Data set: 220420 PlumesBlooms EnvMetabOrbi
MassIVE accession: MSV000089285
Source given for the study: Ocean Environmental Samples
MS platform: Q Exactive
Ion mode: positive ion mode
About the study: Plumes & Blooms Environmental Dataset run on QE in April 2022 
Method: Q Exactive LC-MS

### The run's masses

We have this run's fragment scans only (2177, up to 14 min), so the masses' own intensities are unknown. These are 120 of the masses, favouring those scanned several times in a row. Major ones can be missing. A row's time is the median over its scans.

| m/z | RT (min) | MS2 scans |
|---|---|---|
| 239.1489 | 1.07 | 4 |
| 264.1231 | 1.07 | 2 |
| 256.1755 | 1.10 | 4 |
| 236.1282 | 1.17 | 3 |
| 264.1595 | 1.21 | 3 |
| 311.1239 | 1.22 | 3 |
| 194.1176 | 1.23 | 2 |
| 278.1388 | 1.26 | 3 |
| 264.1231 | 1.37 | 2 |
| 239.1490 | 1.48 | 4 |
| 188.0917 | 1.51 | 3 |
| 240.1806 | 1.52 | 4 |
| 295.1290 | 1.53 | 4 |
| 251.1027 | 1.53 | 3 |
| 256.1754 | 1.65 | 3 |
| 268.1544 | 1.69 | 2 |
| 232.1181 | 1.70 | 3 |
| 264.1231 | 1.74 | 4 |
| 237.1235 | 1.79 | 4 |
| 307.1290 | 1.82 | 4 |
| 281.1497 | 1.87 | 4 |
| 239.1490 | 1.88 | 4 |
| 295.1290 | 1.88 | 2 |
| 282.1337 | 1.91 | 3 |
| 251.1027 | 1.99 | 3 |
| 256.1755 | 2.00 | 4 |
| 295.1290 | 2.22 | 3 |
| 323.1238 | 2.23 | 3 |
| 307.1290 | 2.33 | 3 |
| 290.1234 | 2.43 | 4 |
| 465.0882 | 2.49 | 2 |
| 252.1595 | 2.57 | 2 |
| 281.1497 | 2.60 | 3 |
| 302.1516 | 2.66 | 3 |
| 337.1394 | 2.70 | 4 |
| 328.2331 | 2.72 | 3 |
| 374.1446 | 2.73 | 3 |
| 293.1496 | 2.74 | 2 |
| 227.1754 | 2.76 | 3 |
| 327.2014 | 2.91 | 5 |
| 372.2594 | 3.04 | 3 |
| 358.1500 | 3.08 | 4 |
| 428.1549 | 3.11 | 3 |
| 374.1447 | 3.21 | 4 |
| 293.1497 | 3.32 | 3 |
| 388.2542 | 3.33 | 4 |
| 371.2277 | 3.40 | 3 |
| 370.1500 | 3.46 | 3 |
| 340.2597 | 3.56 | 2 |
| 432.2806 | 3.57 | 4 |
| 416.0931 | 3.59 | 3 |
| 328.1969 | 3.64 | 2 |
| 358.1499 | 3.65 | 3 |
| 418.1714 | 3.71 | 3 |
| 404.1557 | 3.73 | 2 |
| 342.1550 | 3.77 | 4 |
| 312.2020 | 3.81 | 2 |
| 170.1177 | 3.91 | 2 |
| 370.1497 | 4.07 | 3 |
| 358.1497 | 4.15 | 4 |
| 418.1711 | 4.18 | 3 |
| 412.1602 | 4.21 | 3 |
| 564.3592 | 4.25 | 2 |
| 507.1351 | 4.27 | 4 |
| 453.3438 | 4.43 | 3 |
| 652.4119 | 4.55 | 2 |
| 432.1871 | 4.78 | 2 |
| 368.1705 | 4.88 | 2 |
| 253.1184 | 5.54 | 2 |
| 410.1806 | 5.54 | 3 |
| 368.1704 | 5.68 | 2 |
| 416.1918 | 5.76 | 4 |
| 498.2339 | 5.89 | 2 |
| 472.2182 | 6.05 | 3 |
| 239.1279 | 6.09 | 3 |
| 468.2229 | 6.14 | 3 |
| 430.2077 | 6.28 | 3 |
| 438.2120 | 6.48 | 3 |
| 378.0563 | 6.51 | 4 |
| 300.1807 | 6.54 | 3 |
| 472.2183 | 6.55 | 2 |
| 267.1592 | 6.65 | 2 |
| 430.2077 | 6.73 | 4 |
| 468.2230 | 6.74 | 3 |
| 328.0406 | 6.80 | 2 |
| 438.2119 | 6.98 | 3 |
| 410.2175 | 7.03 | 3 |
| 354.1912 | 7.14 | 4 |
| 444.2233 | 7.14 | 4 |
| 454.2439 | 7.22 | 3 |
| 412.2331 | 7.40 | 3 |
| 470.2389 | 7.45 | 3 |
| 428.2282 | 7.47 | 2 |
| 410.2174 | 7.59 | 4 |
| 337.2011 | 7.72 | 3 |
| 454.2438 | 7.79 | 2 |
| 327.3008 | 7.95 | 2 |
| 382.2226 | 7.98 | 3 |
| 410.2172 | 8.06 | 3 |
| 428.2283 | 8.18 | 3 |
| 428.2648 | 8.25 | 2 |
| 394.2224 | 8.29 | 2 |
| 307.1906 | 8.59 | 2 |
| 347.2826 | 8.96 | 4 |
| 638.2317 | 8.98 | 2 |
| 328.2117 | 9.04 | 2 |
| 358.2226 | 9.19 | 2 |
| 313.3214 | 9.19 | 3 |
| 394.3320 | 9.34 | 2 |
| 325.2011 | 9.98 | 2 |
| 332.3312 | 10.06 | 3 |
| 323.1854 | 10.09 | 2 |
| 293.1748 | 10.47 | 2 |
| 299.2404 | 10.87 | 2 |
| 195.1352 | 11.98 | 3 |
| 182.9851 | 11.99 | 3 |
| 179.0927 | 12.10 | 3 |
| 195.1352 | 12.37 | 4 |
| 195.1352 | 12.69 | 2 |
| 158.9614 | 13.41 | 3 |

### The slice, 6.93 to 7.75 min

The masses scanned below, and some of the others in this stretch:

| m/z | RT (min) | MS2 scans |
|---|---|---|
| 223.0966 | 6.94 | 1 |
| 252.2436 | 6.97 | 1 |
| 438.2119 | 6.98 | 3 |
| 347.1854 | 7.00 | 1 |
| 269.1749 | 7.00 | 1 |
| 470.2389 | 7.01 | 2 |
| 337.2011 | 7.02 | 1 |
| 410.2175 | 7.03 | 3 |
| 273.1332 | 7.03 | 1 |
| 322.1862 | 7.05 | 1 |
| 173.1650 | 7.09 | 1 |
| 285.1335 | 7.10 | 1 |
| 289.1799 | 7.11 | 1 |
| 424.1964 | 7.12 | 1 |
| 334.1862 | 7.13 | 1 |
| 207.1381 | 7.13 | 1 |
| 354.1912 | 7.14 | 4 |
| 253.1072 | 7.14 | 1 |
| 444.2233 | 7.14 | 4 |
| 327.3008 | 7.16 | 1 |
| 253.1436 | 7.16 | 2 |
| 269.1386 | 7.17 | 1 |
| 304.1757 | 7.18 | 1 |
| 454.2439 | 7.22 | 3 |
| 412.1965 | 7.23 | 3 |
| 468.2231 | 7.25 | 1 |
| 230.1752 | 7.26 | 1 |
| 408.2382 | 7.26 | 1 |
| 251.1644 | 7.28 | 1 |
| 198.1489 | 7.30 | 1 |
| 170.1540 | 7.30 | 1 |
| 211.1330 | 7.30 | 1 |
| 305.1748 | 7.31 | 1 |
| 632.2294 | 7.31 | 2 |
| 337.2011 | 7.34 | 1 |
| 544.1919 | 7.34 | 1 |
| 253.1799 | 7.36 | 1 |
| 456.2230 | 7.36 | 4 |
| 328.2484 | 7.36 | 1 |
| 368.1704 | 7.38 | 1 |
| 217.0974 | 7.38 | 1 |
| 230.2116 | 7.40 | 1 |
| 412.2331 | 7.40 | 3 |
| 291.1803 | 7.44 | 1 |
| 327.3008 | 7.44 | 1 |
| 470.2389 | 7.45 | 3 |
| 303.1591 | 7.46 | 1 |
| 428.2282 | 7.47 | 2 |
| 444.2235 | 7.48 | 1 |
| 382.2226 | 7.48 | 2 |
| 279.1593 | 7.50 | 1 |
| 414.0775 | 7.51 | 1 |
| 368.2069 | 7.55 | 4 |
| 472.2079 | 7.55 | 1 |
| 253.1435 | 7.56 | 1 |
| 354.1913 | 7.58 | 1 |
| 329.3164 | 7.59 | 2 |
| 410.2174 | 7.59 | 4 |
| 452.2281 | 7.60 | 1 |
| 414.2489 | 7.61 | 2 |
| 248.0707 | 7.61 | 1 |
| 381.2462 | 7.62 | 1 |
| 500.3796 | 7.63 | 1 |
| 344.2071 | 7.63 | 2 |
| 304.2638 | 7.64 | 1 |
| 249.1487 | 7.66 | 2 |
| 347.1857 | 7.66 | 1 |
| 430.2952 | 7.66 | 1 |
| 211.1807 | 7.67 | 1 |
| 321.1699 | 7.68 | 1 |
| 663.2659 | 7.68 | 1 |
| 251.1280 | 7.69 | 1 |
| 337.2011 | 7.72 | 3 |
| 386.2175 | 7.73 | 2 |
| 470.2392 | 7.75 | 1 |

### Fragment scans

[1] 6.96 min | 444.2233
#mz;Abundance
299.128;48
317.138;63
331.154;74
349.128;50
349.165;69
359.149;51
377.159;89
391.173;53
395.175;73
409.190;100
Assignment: C21H34NO9+; most likely C21H30O9 as [M+NH4]+. No structure assigned.
Annotated peaks: 299.128 = C18H19O4+; 317.138 = C18H21O5+; 331.154 = C19H23O5+; 349.128 = C18H21O7+; 349.165 = C19H25O6+; 359.149 = C20H23O6+; 377.159 = C20H25O7+

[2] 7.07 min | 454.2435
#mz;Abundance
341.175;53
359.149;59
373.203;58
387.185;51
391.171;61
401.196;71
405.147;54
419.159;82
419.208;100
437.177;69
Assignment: C23H36NO8+; most likely C23H32O8 as [M+NH4]+. No structure assigned.
Annotated peaks: 341.175 = C21H25O4+; 359.149 = C20H23O6+; 401.196 = C23H29O6+ loss of 2 H2O + NH3; 419.208 = C23H31O7+ loss of H2O + NH3

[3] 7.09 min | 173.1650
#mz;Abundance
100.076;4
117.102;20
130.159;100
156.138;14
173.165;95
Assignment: C9H21N2O+; most likely C9H20N2O as [M+H]+. No structure assigned. Class: Organic carbonic acids and derivatives.
Structure candidates for C9H20N2O [M+H]+, most likely first: 1,1-dibutylurea, CCCCN(CCCC)C(N)=O, p=46%; not listed, p=54%
Annotated peaks: 117.102 = C5H13N2O+ loss of C4H8; 130.159 = C8H20N+ loss of HNCO; 156.138 = C9H18NO+ loss of NH3; 173.165 = C9H21N2O+ precursor

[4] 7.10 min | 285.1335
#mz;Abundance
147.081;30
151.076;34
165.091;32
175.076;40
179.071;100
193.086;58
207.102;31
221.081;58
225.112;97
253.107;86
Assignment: C14H21O6+; most likely C14H20O6 as [M+H]+. No structure assigned.
Annotated peaks: 147.081 = C10H11O+; 151.076 = C9H11O2+; 165.091 = C10H13O2+; 175.076 = C11H11O2+; 179.071 = C10H11O3+; 193.086 = C11H13O3+ loss of C3H8O3; 207.102 = C12H15O3+ loss of C2H6O3; 221.081 = C12H13O4+; 225.112 = C12H17O4+ loss of C2H4O2; 253.107 = C13H17O5+ loss of CH4O

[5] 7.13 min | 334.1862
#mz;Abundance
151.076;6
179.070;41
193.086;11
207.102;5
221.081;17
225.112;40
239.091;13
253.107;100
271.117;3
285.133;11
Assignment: C15H28NO7+; most likely C15H24O7 as [M+NH4]+. No structure assigned.
Annotated peaks: 151.076 = C9H11O2+; 179.070 = C10H11O3+; 207.102 = C12H15O3+; 221.081 = C12H13O4+; 225.112 = C12H17O4+; 239.091 = C12H15O5+; 253.107 = C13H17O5+; 285.133 = C14H21O6+

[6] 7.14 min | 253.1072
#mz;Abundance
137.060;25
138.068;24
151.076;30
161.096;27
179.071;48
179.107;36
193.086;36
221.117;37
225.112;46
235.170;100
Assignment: Ion formula C13H17O5+; adduct and structure open.
Annotated peaks: 137.060 = C8H9O2+; 138.068 = C8H10O2+•; 151.076 = C9H11O2+; 161.096 = C11H13O+ loss of C2H4O4; 179.071 = C10H11O3+ loss of C3H6O2; 179.107 = C11H15O2+ loss of C2H2O3; 193.086 = C11H13O3+ loss of C2H4O2; 225.112 = C12H17O4+ loss of CO

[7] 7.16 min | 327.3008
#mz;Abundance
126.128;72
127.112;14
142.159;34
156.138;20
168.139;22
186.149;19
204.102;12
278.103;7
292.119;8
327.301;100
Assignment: C19H39N2O2+; most likely C19H38N2O2 as [M+H]+. No structure assigned.
Annotated peaks: 126.128 = C8H16N+; 127.112 = C8H15O+; 142.159 = C9H20N+; 156.138 = C9H18NO+; 168.139 = C10H18NO+; 186.149 = C10H20NO2+; 327.301 = C19H39N2O2+ precursor

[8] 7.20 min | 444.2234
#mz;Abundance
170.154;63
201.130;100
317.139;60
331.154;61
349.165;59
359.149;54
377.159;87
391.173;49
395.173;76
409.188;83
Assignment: Ion formula C21H34NO9+; adduct and structure open.
Annotated peaks: 170.154 = C10H20NO+; 317.139 = C18H21O5+; 331.154 = C19H23O5+; 349.165 = C19H25O6+; 359.149 = C20H23O6+; 377.159 = C20H25O7+

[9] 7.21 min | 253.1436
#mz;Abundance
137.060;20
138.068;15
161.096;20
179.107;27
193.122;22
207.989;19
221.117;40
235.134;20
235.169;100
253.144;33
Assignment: Ion formula C14H21O4+; adduct and structure open.
Annotated peaks: 137.060 = C8H9O2+; 138.068 = C8H10O2+•; 161.096 = C11H13O+ loss of C3H8O3; 179.107 = C11H15O2+ loss of C3H6O2; 193.122 = C12H17O2+ loss of C2H4O2; 221.117 = C13H17O3+ loss of CH4O; 253.144 = C14H21O4+ precursor

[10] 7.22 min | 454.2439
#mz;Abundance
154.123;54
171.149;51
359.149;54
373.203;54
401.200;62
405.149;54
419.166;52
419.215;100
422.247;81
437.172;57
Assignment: Ion formula C23H36NO8+; adduct and structure open.

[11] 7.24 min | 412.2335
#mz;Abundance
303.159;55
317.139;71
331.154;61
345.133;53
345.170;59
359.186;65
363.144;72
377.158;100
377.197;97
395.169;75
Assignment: Ion formula C21H34NO7+; adduct and structure open.
Annotated peaks: 303.159 = C18H23O4+; 317.139 = C18H21O5+; 331.154 = C19H23O5+; 345.170 = C20H25O5+; 359.186 = C21H27O5+ loss of 2 H2O + NH3; 377.197 = C21H29O6+ loss of H2O + NH3

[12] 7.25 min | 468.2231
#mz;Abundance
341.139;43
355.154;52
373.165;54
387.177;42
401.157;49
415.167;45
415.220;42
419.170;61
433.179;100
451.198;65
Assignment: Ion formula C23H34NO9+; adduct and structure open.
Annotated peaks: 341.139 = C20H21O5+; 355.154 = C21H23O5+; 373.165 = C21H25O6+; 415.220 = C20H33NO8+•; 419.170 = C22H27O8+; 451.198 = C23H31O9+ loss of NH3

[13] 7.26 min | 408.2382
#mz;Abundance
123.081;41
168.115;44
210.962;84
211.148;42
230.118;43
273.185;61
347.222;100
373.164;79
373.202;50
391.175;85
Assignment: Ion formula C22H34NO6+; adduct and structure open.
Annotated peaks: 123.081 = C8H11O+; 211.148 = C16H19+; 230.118 = C14H16NO2+; 273.185 = C18H25O2+; 347.222 = C21H31O4+ loss of CH3NO2; 373.202 = C22H29O5+ loss of H2O + NH3

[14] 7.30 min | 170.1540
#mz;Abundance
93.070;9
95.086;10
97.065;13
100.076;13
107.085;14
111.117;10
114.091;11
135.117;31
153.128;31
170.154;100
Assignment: Ion formula C10H20NO+; adduct and structure open.
Annotated peaks: 93.070 = C7H9+; 95.086 = C7H11+ loss of C3H9NO; 97.065 = C6H9O+ loss of C4H11N; 100.076 = C5H10NO+ loss of C5H10; 107.085 = C8H11+; 111.117 = C8H15+ loss of C2H5NO; 114.091 = C6H12NO+ loss of C4H8; 135.117 = C10H15+ loss of H2O + NH3; 153.128 = C10H17O+ loss of NH3; 170.154 = C10H20NO+ precursor

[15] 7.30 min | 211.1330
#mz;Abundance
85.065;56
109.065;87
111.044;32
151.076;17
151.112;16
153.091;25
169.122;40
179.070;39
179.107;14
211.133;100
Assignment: Ion formula C12H19O3+; adduct and structure open.
Annotated peaks: 85.065 = C5H9O+; 109.065 = C7H9O+; 111.044 = C6H7O2+; 151.076 = C9H11O2+ loss of C3H8O; 151.112 = C10H15O+ loss of C2H4O2; 153.091 = C9H13O2+ loss of C3H6O; 169.122 = C10H17O2+ loss of C2H2O; 179.107 = C11H15O2+ loss of CH4O; 211.133 = C12H19O3+ precursor

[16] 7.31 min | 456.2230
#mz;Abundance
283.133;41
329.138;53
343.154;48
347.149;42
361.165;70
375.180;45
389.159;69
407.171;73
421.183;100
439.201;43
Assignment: Ion formula C22H34NO9+; adduct and structure open.
Annotated peaks: 329.138 = C19H21O5+; 343.154 = C20H23O5+; 347.149 = C19H23O6+; 361.165 = C20H25O6+; 375.180 = C21H27O6+; 389.159 = C21H25O7+; 407.171 = C21H27O8+

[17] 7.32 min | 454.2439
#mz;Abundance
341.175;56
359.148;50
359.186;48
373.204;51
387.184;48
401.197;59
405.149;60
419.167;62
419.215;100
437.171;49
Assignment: C23H36NO8+; most likely C23H32O8 as [M+NH4]+. No structure assigned.
Annotated peaks: 341.175 = C21H25O4+; 359.148 = C20H23O6+; 359.186 = C21H27O5+; 401.197 = C23H29O6+ loss of 2 H2O + NH3

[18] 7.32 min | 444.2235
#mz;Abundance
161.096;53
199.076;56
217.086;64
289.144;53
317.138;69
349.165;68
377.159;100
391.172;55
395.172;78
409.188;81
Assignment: C21H34NO9+; most likely C21H30O9 as [M+NH4]+. No structure assigned. This scan alone may not settle the call.
Annotated peaks: 161.096 = C11H13O+; 199.076 = C13H11O2+; 217.086 = C13H13O3+; 317.138 = C18H21O5+; 349.165 = C19H25O6+; 377.159 = C20H25O7+

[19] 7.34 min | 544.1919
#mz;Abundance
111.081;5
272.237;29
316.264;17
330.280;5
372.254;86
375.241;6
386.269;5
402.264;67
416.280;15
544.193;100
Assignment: Fragments with one fitting formula: 111.081 C7H11O+.

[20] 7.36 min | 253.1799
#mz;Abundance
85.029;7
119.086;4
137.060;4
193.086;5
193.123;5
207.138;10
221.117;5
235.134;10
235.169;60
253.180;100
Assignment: C15H25O3+; most likely C15H24O3 as [M+H]+. No structure assigned.
Annotated peaks: 85.029 = C4H5O2+; 119.086 = C9H11+; 137.060 = C8H9O2+; 193.123 = C12H17O2+ loss of C3H8O; 207.138 = C13H19O2+ loss of C2H6O; 235.169 = C15H23O2+ loss of H2O; 253.180 = C15H25O3+ precursor

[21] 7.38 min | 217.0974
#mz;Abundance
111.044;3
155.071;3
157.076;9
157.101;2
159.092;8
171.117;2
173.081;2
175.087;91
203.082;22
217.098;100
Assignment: Ion formula C12H13N2O2+; adduct and structure open. Class: Diazanaphthalenes.
Annotated peaks: 157.076 = C10H9N2+ loss of C2H4O2; 159.092 = C10H11N2+ loss of C2H2O2; 175.087 = C10H11N2O+ loss of C2H2O; 203.082 = C11H11N2O2+ loss of CH2; 217.098 = C12H13N2O2+ precursor

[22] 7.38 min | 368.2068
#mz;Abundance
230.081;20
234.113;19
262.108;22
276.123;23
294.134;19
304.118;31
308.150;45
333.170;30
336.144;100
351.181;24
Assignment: Ion formula C19H30NO6+; adduct and structure open. Much of the strong signal is not assigned to this ion.

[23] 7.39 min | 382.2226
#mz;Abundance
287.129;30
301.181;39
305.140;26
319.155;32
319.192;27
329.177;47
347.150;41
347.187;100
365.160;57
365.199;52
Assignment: C20H32NO6+; most likely C20H28O6 as [M+NH4]+. No structure assigned.

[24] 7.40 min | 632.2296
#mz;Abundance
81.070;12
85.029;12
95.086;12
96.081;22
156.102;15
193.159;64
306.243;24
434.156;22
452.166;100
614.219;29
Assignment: Losses from the precursor: H2O to 614.219, C6H12O6 to 452.166. Fragments with one fitting formula: 156.102 C8H14NO2+, 96.081 C6H10N+, 95.086 C7H11+, 85.029 C4H5O2+, 81.070 C6H9+. Ranked ion formulas (unconfirmed): C38H34NO8+, score 0.34; C26H38N3O15+, score 0.29.

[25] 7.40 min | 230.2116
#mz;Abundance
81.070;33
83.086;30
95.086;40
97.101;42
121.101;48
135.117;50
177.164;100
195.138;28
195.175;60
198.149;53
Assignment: Ion formula C13H28NO2+; adduct and structure open.
Annotated peaks: 81.070 = C6H9+; 83.086 = C6H11+; 95.086 = C7H11+; 97.101 = C7H13+; 121.101 = C9H13+; 135.117 = C10H15+; 177.164 = C13H21+ loss of 2 H2O + NH3; 195.175 = C13H23O+ loss of H2O + NH3

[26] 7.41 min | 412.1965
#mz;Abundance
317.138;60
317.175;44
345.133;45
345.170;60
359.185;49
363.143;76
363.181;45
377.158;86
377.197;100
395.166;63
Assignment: Ion formula C20H30NO8+; adduct and structure open.
Annotated peaks: 317.138 = C18H21O5+; 317.175 = C19H25O4+ loss of CH5NO4; 345.133 = C19H21O6+; 363.143 = C19H23O7+

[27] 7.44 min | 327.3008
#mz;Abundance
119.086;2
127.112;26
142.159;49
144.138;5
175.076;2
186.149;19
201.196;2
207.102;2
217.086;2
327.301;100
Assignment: C19H39N2O2+; most likely C19H38N2O2 as [M+H]+. No structure assigned. Class: Carboxylic acids and derivatives.
Annotated peaks: 119.086 = C9H11+; 127.112 = C8H15O+; 142.159 = C9H20N+; 144.138 = C8H18NO+; 186.149 = C10H20NO2+; 201.196 = C11H25N2O+; 327.301 = C19H39N2O2+ precursor

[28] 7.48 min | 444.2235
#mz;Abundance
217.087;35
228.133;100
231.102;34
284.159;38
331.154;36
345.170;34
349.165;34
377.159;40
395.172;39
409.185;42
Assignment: Ion formula probably C21H34NO9+.
Annotated peaks: 217.087 = C13H13O3+; 231.102 = C14H15O3+; 331.154 = C19H23O5+; 345.170 = C20H25O5+; 349.165 = C19H25O6+; 377.159 = C20H25O7+; 409.185 = C21H29O8+ loss of H2O + NH3

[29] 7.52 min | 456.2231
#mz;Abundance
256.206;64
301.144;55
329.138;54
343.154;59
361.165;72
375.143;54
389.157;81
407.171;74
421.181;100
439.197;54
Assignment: Ion formula C22H34NO9+; adduct and structure open.
Annotated peaks: 256.206 = C18H26N+; 329.138 = C19H21O5+; 343.154 = C20H23O5+; 361.165 = C20H25O6+; 375.143 = C20H23O7+; 407.171 = C21H27O8+; 439.197 = C22H31O9+ loss of NH3

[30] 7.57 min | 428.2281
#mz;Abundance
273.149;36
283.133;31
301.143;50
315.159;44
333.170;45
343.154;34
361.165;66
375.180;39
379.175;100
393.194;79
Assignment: C21H34NO8+; most likely C21H30O8 as [M+NH4]+. No structure assigned.
Annotated peaks: 283.133 = C18H19O3+; 301.143 = C18H21O4+; 315.159 = C19H23O4+; 333.170 = C19H25O5+; 343.154 = C20H23O5+; 361.165 = C20H25O6+; 375.180 = C21H27O6+ loss of 2 H2O + NH3; 379.175 = C20H27O7+

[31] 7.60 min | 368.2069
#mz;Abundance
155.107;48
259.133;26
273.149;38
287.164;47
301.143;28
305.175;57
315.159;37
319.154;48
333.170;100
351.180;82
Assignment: C19H30NO6+; most likely C19H26O6 as [M+NH4]+. No structure assigned.
Annotated peaks: 155.107 = C9H15O2+; 259.133 = C16H19O3+; 273.149 = C17H21O3+; 287.164 = C18H23O3+; 301.143 = C18H21O4+; 305.175 = C18H25O4+ loss of CH5NO2; 315.159 = C19H23O4+ loss of 2 H2O + NH3; 319.154 = C18H23O5+; 333.170 = C19H25O5+ loss of H2O + NH3; 351.180 = C19H27O6+ loss of NH3

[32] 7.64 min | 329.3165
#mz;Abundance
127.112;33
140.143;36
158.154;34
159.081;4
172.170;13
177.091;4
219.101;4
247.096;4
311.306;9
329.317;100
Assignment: Ion formula probably C19H41N2O2+.
Annotated peaks: 127.112 = C8H15O+; 140.143 = C9H18N+; 158.154 = C9H20NO+; 172.170 = C10H22NO+; 311.306 = C19H39N2O+ loss of H2O; 329.317 = C19H41N2O2+ precursor

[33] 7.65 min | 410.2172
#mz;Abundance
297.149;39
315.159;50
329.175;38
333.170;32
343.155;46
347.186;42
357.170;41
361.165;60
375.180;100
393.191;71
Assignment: C21H32NO7+; most likely C21H28O7 as [M+NH4]+. No structure assigned.
Annotated peaks: 297.149 = C19H21O3+; 315.159 = C19H23O4+; 329.175 = C20H25O4+; 333.170 = C19H25O5+ loss of C2H7NO2; 343.155 = C20H23O5+; 347.186 = C20H27O5+ loss of CH5NO2; 357.170 = C21H25O5+ loss of 2 H2O + NH3; 361.165 = C20H25O6+; 375.180 = C21H27O6+ loss of H2O + NH3; 393.191 = C21H29O7+ loss of NH3

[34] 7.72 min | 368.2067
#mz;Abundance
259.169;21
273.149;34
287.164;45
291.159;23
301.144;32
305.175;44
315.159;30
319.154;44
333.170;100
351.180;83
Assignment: C19H30NO6+; most likely C19H26O6 as [M+NH4]+. No structure assigned.
Annotated peaks: 259.169 = C17H23O2+; 273.149 = C17H21O3+; 287.164 = C18H23O3+; 291.159 = C17H23O4+ loss of C2H7NO2; 301.144 = C18H21O4+; 305.175 = C18H25O4+ loss of CH5NO2; 315.159 = C19H23O4+ loss of 2 H2O + NH3; 319.154 = C18H23O5+; 333.170 = C19H25O5+ loss of H2O + NH3; 351.180 = C19H27O6+ loss of NH3

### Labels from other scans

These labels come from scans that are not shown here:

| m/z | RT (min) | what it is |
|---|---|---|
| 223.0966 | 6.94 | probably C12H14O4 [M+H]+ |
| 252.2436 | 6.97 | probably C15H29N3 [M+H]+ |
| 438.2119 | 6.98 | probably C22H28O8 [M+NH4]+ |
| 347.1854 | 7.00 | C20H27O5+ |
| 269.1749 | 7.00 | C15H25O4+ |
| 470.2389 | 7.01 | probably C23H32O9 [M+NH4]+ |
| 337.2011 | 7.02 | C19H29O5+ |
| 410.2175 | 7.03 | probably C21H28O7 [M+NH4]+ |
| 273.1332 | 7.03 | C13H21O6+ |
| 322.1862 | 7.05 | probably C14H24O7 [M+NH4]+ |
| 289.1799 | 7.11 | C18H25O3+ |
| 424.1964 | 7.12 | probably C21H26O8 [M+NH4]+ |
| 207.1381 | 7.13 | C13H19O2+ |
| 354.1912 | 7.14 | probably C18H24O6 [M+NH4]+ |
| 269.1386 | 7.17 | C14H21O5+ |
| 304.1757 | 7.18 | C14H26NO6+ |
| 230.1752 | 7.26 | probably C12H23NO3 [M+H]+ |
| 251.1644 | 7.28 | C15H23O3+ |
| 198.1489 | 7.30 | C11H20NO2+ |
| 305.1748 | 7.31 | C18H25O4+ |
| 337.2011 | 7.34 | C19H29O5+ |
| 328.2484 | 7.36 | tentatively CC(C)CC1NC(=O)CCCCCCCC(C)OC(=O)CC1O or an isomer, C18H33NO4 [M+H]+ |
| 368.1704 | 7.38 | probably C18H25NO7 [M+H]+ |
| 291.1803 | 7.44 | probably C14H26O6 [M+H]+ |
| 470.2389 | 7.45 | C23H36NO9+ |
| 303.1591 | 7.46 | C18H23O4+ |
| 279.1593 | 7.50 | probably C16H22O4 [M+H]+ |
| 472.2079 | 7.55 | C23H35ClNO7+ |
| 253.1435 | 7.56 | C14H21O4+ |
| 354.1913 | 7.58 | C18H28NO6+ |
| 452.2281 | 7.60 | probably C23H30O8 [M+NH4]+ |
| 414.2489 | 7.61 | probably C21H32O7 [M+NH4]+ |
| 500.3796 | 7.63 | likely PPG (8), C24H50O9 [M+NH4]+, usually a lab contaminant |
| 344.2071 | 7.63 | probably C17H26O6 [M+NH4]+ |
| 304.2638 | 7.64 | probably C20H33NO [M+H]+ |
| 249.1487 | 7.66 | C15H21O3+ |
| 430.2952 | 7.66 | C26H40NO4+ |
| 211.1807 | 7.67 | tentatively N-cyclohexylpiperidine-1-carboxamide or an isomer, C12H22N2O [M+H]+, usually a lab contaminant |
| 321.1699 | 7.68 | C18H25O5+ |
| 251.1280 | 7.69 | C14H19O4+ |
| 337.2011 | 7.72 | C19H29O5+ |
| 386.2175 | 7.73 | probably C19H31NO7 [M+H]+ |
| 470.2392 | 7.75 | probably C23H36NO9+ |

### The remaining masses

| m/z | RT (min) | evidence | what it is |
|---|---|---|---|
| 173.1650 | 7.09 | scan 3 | probably C9H20N2O [M+H]+ |
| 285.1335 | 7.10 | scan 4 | probably C14H20O6 [M+H]+ |
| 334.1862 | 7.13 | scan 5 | probably C15H24O7 [M+NH4]+ |
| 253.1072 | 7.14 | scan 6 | C13H17O5+ |
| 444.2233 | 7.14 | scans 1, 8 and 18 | probably C21H30O9 [M+NH4]+ |
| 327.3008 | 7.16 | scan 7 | probably C19H38N2O2 [M+H]+ |
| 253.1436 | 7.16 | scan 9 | C14H21O4+ |
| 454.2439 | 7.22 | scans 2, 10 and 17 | probably C23H32O8 [M+NH4]+ |
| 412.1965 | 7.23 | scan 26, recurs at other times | C20H30NO8+ (perhaps background, or a peak's tail) |
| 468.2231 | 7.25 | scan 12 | C23H34NO9+ |
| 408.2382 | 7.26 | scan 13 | C22H34NO6+ |
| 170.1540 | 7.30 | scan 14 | C10H20NO+ |
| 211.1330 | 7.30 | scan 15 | C12H19O3+ |
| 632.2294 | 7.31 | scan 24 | unlabelled |
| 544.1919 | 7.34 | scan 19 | unlabelled |
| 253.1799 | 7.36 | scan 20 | probably C15H24O3 [M+H]+ |
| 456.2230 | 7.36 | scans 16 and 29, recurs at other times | C22H34NO9+ (perhaps background, or a peak's tail) |
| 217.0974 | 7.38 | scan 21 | C12H13N2O2+ |
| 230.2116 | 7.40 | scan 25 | C13H28NO2+ |
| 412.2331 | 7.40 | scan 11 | C21H34NO7+ |
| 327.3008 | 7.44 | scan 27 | probably C19H38N2O2 [M+H]+ |
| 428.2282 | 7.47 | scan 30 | probably C21H30O8 [M+NH4]+ |
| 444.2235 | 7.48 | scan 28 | tentatively C21H34NO9+ |
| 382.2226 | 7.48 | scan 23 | probably C20H28O6 [M+NH4]+ |
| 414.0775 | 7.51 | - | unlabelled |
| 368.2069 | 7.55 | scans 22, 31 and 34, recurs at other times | probably C19H26O6 [M+NH4]+ (perhaps background, or a peak's tail) |
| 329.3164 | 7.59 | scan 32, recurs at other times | tentatively C19H41N2O2+ (perhaps background, or a peak's tail) |
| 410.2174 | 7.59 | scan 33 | probably C21H28O7 [M+NH4]+ |
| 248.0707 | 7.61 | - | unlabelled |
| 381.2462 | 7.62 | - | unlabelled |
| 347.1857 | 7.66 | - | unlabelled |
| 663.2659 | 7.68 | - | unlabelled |